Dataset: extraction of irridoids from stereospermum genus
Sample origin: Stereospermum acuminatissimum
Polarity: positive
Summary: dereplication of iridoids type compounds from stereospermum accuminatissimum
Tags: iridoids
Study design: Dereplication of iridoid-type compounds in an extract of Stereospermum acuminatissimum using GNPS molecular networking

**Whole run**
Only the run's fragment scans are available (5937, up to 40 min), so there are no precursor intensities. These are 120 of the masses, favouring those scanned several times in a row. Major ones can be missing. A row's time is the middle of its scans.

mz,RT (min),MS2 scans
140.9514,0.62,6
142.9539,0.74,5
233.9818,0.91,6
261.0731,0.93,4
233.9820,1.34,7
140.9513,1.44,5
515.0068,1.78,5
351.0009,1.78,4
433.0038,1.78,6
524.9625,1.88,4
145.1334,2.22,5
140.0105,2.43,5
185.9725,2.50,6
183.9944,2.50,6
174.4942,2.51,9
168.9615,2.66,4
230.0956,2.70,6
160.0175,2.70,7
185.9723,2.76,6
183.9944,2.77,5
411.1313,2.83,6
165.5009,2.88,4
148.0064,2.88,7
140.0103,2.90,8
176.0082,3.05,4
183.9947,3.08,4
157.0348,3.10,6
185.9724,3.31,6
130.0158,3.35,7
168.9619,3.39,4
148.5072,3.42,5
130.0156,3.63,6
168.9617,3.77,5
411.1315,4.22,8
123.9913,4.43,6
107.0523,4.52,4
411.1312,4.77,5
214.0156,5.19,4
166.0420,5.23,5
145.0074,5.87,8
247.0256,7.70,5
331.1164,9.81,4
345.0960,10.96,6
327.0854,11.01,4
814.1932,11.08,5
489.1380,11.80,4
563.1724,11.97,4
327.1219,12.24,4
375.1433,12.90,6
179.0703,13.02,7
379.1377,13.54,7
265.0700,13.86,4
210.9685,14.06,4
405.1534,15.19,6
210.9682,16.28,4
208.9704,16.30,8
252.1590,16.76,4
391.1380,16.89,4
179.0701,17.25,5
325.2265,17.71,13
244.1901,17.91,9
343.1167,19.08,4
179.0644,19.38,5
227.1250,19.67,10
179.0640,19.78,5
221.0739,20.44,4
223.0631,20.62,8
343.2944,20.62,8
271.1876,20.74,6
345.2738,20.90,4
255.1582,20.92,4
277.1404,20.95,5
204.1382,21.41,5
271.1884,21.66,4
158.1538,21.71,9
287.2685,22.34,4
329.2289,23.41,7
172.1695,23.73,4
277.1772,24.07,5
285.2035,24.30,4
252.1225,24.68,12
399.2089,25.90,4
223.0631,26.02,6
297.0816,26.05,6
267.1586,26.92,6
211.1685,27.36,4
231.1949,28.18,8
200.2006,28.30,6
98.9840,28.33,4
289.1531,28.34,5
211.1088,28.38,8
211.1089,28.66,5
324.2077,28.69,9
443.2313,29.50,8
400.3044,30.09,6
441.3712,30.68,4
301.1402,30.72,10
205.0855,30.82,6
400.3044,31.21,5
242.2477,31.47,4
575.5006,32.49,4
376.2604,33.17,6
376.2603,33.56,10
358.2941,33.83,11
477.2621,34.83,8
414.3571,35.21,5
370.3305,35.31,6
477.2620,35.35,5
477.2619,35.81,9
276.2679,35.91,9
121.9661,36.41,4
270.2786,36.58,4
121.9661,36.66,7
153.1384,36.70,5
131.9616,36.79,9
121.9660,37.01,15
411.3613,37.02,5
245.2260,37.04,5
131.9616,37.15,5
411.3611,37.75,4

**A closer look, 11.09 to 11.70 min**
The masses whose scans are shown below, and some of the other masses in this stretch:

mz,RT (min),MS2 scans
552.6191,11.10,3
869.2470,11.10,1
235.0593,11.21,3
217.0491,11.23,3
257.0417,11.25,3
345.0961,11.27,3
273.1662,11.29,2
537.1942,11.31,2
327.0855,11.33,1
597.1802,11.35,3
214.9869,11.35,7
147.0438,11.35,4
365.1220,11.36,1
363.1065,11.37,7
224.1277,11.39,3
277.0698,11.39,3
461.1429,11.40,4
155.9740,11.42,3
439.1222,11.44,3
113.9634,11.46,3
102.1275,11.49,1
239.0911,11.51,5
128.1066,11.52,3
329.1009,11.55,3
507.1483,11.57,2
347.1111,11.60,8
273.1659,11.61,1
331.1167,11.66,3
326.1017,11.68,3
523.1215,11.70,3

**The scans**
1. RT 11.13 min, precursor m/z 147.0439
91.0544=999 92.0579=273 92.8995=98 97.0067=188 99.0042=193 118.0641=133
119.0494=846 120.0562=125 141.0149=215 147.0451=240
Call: Fragment formulas: 119.0494 C8H7O+, 91.0544 C7H7+. The ion is C9H7O2+.

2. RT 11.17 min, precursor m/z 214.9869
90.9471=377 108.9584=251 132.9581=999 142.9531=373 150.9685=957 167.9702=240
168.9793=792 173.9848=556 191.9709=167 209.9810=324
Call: Reads as inorganic or metal-containing ion.

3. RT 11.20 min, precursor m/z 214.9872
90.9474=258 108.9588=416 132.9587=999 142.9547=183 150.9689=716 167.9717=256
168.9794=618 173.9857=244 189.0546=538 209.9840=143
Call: Reads as inorganic or metal-containing ion.

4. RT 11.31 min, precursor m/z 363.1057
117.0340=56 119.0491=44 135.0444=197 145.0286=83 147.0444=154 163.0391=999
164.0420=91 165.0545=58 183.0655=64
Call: Assigned product ions: 163.0391 C9H7O3+, 147.0444 C9H7O2+, 135.0444 C8H7O2+. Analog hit: Chlorogenic Acid | O=C(C=Cc1ccc(O)c(O)c1)OC1CC(O)(C(=O)O)CC(O)C1O | [M+H-H2O]+ | delta +26.0157 | +C2H2. (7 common, 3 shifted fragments) Ion formula C18H19O8+. Suggests C2H2 more (two carbons and a double bond). The link is tentative.

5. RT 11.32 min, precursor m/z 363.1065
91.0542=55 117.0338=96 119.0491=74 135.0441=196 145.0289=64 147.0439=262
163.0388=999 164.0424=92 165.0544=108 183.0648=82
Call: Fragment formulas: 163.0388 C9H7O3+, 147.0439 C9H7O2+, 135.0441 C8H7O2+. Ion C18H19O8+, likely [M+H]+ of C18H18O8; structure open. Class: Cinnamic acids and derivatives.

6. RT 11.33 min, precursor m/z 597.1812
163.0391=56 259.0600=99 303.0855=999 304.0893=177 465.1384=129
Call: Assigned ions: 465.1384 C22H25O11+, 303.0855 C16H15O6+. Ion C27H33O15+, likely [M+H]+ of C27H32O15; structure open.

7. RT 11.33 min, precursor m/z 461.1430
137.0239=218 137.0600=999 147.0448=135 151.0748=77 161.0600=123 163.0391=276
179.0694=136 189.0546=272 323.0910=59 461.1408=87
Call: Fragments: 189.0546 C11H9O3+, 179.0694 C10H11O3+, 163.0391 C9H7O3+, 147.0448 C9H7O2+, 137.0600 C8H9O2+, 137.0239 C7H5O3+. The ion is C23H25O10+.

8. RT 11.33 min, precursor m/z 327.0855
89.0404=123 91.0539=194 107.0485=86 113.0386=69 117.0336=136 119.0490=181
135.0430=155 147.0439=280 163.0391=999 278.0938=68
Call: Peaks explained: 163.0391 C9H7O3+, 147.0439 C9H7O2+, 91.0539 C7H7+. The ion is C18H15O6+.

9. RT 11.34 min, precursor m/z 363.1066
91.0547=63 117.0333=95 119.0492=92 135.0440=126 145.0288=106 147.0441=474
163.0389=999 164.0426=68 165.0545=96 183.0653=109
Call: Assigned product ions: 163.0389 C9H7O3+, 147.0441 C9H7O2+, 135.0440 C8H7O2+. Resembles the [M+H-H2O]+ spectrum of Chlorogenic Acid (O=C(C=Cc1ccc(O)c(O)c1)OC1CC(O)(C(=O)O)CC(O)C1O, m/z 337.0918); the precursor differs by +C2H2. (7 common, 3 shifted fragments) Ion formula C18H19O8+. The formula is firmer than the structure.

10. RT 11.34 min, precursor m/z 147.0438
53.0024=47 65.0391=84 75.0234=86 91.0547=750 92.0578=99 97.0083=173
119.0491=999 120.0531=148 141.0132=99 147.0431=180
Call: Peaks explained: 119.0491 C8H7O+, 91.0547 C7H7+, 65.0391 C5H5+. The ion is C9H7O2+. Possibly formed in the source.

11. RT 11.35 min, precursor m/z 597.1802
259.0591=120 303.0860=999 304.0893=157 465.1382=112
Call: Peaks explained: 465.1382 C22H25O11+, 303.0860 C16H15O6+. Ion C27H33O15+, likely [M+H]+ of C27H32O15; structure open.

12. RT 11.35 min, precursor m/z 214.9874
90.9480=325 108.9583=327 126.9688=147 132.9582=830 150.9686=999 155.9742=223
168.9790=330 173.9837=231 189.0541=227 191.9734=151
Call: Reads as inorganic or metal-containing ion.

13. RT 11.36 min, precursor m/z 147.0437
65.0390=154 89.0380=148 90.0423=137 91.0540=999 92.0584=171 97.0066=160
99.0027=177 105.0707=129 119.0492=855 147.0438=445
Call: Assigned ions: 119.0492 C8H7O+, 91.0540 C7H7+, 89.0380 C7H5+, 65.0390 C5H5+. The ion is C9H7O2+. Possibly formed in the source.

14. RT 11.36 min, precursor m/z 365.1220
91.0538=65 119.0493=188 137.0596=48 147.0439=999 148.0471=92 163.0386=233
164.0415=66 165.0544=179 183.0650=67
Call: Fragment formulas: 163.0386 C9H7O3+, 147.0439 C9H7O2+. Best ion formula, uncertain: C18H21O8+.

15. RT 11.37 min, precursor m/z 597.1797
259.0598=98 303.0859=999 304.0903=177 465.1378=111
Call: Peaks explained: 465.1378 C22H25O11+, 303.0859 C16H15O6+, 259.0598 C14H11O5+. Ion C27H33O15+, likely [M+H]+ of C27H32O15; structure open.

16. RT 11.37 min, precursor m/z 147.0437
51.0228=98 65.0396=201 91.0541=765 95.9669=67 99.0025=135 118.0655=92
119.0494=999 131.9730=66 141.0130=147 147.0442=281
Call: Assigned product ions: 119.0494 C8H7O+, 91.0541 C7H7+, 65.0396 C5H5+, 51.0228 C4H3+. The ion is C9H7O2+. Possibly formed in the source.

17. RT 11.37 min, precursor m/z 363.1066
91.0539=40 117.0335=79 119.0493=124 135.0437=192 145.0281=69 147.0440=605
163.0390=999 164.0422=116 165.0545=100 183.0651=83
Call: Assigned product ions: 163.0390 C9H7O3+, 147.0440 C9H7O2+. Ion C18H19O8+, likely [M+H]+ of C18H18O8; structure open. Class: Cinnamic acids and derivatives.

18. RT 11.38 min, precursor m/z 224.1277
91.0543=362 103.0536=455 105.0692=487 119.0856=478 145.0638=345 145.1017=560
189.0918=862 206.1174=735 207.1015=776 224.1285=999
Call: Assigned ions: 207.1015 C12H15O3+, 206.1174 C12H16NO2+, 189.0918 C12H13O2+, 145.1017 C11H13+, 119.0856 C9H11+, 105.0692 C8H9+. The ion is C12H18NO3+.

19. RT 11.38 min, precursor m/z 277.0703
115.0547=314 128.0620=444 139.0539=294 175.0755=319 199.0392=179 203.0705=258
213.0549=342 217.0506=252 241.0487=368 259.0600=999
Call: Fragments: 259.0600 C14H11O5+, 241.0487 C14H9O4+, 213.0549 C13H9O3+. The ion is C14H13O6+.

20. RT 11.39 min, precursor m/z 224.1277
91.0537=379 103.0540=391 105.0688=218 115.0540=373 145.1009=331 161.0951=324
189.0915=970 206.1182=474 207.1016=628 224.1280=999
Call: The ion is C12H18NO3+.

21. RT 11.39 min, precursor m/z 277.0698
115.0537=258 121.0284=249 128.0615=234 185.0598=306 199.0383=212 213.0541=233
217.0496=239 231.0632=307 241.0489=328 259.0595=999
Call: Peaks explained: 259.0595 C14H11O5+, 241.0489 C14H9O4+, 217.0496 C12H9O4+, 185.0598 C12H9O2+, 121.0284 C7H5O2+, 115.0537 C9H7+. Ion C14H13O6+, likely [M+H]+ of C14H12O6; structure open.

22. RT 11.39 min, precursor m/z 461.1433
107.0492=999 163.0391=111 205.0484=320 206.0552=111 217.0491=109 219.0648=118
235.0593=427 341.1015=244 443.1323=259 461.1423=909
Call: Assigned ions: 443.1323 C23H23O9+, 341.1015 C19H17O6+, 235.0593 C12H11O5+, 219.0648 C12H11O4+, 163.0391 C9H7O3+, 107.0492 C7H7O+. Ion C23H25O10+, likely [M+H]+ of C23H24O10; structure open.

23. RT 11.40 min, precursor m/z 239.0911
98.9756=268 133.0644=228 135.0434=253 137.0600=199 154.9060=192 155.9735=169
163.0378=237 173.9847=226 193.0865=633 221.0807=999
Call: Peaks explained: 221.0807 C12H13O4+, 193.0865 C11H13O3+, 137.0600 C8H9O2+, 135.0434 C8H7O2+, 133.0644 C9H9O+. The ion is C12H15O5+.

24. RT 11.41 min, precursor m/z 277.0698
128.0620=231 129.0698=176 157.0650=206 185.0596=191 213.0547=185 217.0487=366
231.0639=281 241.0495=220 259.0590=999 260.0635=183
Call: Losses from the precursor: H2O to 259.0590, 2 H2O to 241.0495, C2H4O2 to 217.0487, CH2O2 + H2O to 213.0547. Peaks explained: 241.0495 C14H9O4+, 217.0487 C12H9O4+, 213.0547 C13H9O3+, 185.0596 C12H9O2+, 157.0650 C11H9O+, 129.0698 C10H9+. Ion C14H13O6+, likely [M+H]+ of C14H12O6; structure open.

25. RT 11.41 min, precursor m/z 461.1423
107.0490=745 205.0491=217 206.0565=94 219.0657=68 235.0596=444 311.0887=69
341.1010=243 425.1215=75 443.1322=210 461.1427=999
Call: Assigned product ions: 443.1322 C23H23O9+, 341.1010 C19H17O6+, 235.0596 C12H11O5+, 219.0657 C12H11O4+, 205.0491 C11H9O4+, 107.0490 C7H7O+. Ion C23H25O10+, likely [M+H]+ of C23H24O10; structure open.

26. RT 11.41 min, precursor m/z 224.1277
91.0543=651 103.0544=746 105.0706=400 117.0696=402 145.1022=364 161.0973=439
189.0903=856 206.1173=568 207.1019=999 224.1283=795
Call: Fragments: 207.1019 C12H15O3+, 189.0903 C12H13O2+, 103.0544 C8H7+. The ion is C12H18NO3+.

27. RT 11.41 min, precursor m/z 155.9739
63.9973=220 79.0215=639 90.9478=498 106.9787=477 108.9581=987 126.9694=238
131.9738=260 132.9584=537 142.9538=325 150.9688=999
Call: Reads as inorganic or metal-containing ion.

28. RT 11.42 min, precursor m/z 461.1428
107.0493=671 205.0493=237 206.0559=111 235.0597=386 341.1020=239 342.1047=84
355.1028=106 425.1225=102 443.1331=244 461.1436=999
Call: Fragment formulas: 443.1331 C23H23O9+, 235.0597 C12H11O5+, 107.0493 C7H7O+. Ion C23H25O10+, likely [M+H]+ of C23H24O10; structure open.

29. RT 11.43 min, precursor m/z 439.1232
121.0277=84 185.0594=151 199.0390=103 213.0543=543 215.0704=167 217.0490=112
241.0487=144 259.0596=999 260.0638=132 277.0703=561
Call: Assigned ions: 277.0703 C14H13O6+, 259.0596 C14H11O5+, 241.0487 C14H9O4+, 215.0704 C13H11O3+, 213.0543 C13H9O3+, 185.0594 C12H9O2+. Ion C20H23O11+, likely [M+H]+ of C20H22O11; structure open.

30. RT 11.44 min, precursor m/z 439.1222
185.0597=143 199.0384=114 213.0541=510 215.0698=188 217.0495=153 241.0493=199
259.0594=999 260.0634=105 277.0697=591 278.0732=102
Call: Ion C20H23O11+, likely [M+H]+ of C20H22O11; structure open.

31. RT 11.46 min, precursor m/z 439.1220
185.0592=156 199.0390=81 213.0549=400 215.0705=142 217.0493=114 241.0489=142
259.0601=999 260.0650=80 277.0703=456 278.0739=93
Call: Peaks explained: 277.0703 C14H13O6+, 259.0601 C14H11O5+, 213.0549 C13H9O3+, 185.0592 C12H9O2+. Ion C20H23O11+, likely [M+H]+ of C20H22O11; structure open.

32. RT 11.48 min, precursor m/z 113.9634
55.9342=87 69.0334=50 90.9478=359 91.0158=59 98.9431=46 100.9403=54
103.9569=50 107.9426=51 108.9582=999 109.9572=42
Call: Reads as inorganic or metal-containing ion.

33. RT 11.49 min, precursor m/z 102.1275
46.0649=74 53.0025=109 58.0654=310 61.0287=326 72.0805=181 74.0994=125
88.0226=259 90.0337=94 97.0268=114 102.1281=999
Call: Losses from the precursor: C4H8 to 46.0649. Best ion formula, uncertain: C6H16N+. The call may need more than this one scan.

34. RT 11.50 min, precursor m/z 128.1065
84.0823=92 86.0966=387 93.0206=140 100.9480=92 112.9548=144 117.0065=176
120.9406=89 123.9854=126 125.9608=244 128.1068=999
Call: Losses from the precursor: C2H2O to 86.0966. The ion is C7H14NO+.

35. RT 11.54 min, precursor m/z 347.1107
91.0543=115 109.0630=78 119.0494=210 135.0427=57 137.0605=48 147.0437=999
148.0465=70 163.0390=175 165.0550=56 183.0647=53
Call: Fragment formulas: 163.0390 C9H7O3+, 147.0437 C9H7O2+, 119.0494 C8H7O+, 91.0543 C7H7+. Best ion formula, uncertain: C18H19O7+.

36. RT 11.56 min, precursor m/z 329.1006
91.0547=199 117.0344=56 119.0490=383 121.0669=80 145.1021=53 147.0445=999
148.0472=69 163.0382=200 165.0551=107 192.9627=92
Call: Assigned product ions: 163.0382 C9H7O3+, 147.0445 C9H7O2+, 119.0490 C8H7O+. The ion is C18H17O6+.

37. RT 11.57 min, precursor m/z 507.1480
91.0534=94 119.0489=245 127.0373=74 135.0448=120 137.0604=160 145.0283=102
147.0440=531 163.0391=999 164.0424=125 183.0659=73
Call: Ion C24H27O12+, likely [M+H]+ of C24H26O12; structure open.

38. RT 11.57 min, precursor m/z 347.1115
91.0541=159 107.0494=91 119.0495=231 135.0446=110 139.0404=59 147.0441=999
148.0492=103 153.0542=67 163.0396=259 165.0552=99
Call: Best ion formula, uncertain: C18H19O7+.

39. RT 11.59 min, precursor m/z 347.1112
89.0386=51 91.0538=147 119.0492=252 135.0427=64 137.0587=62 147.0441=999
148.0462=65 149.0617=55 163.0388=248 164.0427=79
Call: Assigned ions: 163.0388 C9H7O3+, 147.0441 C9H7O2+, 119.0492 C8H7O+. Best ion formula, uncertain: C18H19O7+.

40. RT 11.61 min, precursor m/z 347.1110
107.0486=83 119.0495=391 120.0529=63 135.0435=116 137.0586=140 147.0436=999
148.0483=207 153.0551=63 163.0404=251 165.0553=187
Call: Assigned ions: 165.0553 C9H9O3+, 147.0436 C9H7O2+, 135.0435 C8H7O2+, 119.0495 C8H7O+. Ion C18H19O7+, likely [M+H]+ of C18H18O7; structure open.

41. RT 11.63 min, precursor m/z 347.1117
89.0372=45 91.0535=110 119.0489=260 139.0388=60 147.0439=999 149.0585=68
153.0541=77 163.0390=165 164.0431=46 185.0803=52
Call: Fragments: 147.0439 C9H7O2+, 119.0489 C8H7O+. Best ion formula, uncertain: C18H19O7+.

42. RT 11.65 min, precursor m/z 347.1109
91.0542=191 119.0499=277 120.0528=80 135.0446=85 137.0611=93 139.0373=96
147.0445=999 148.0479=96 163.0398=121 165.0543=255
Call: Assigned product ions: 165.0543 C9H9O3+, 147.0445 C9H7O2+, 119.0499 C8H7O+, 91.0542 C7H7+. Best ion formula, uncertain: C18H19O7+.

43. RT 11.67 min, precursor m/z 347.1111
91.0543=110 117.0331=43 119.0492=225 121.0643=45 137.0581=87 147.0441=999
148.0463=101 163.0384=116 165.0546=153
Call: Peaks explained: 147.0441 C9H7O2+, 119.0492 C8H7O+. Best ion formula, uncertain: C18H19O7+.

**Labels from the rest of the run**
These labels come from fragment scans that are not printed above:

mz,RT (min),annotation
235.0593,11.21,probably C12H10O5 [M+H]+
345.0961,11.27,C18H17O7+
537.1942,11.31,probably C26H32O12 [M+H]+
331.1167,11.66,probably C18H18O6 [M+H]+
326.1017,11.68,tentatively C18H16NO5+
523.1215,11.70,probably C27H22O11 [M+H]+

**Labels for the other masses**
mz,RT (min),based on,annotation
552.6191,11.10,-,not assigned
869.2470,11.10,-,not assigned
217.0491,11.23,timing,probably [M+H-H2O]+ of the molecule that gives 235.0593 (C12H10O5)
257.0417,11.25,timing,probably [M+Na]+ of the molecule that gives 235.0593 (C12H10O5)
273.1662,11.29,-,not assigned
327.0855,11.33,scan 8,C18H15O6+
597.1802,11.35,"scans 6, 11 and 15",probably C27H32O15 [M+H]+
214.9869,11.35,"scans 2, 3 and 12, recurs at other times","probably an inorganic or metal-containing ion (perhaps background, or a peak's tail)"
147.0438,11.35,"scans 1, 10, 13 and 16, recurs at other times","C9H7O2+ (perhaps background, or a peak's tail)"
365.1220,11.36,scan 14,tentatively C18H21O8+
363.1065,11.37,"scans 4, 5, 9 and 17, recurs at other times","probably C18H18O8 [M+H]+ (perhaps background, or a peak's tail)"
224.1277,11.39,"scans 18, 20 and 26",C12H18NO3+
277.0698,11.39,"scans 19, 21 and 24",probably C14H12O6 [M+H]+
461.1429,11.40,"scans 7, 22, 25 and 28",probably C23H24O10 [M+H]+
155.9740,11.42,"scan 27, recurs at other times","probably an inorganic or metal-containing ion (perhaps background, or a peak's tail)"
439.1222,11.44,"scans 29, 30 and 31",probably C20H22O11 [M+H]+
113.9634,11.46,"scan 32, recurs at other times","probably an inorganic or metal-containing ion (perhaps background, or a peak's tail)"
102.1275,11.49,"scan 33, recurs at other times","tentatively C6H16N+ (perhaps background, or a peak's tail)"
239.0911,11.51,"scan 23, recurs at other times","C12H15O5+ (perhaps background, or a peak's tail)"
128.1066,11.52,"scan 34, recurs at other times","probably C7H14NO+ (perhaps background, or a peak's tail)"
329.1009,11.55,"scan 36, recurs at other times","C18H17O6+ (perhaps background, or a peak's tail)"
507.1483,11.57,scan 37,probably C24H26O12 [M+H]+
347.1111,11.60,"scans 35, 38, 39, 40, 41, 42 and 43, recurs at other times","probably C18H18O7 [M+H]+ (perhaps background, or a peak's tail)"
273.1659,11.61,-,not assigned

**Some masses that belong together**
- At 11.21 min, 3 masses probably come from one molecule, C12H10O5: 235.0593 [M+H]+, 257.0417 [M+Na]+ and 217.0491 [M+H-H2O]+.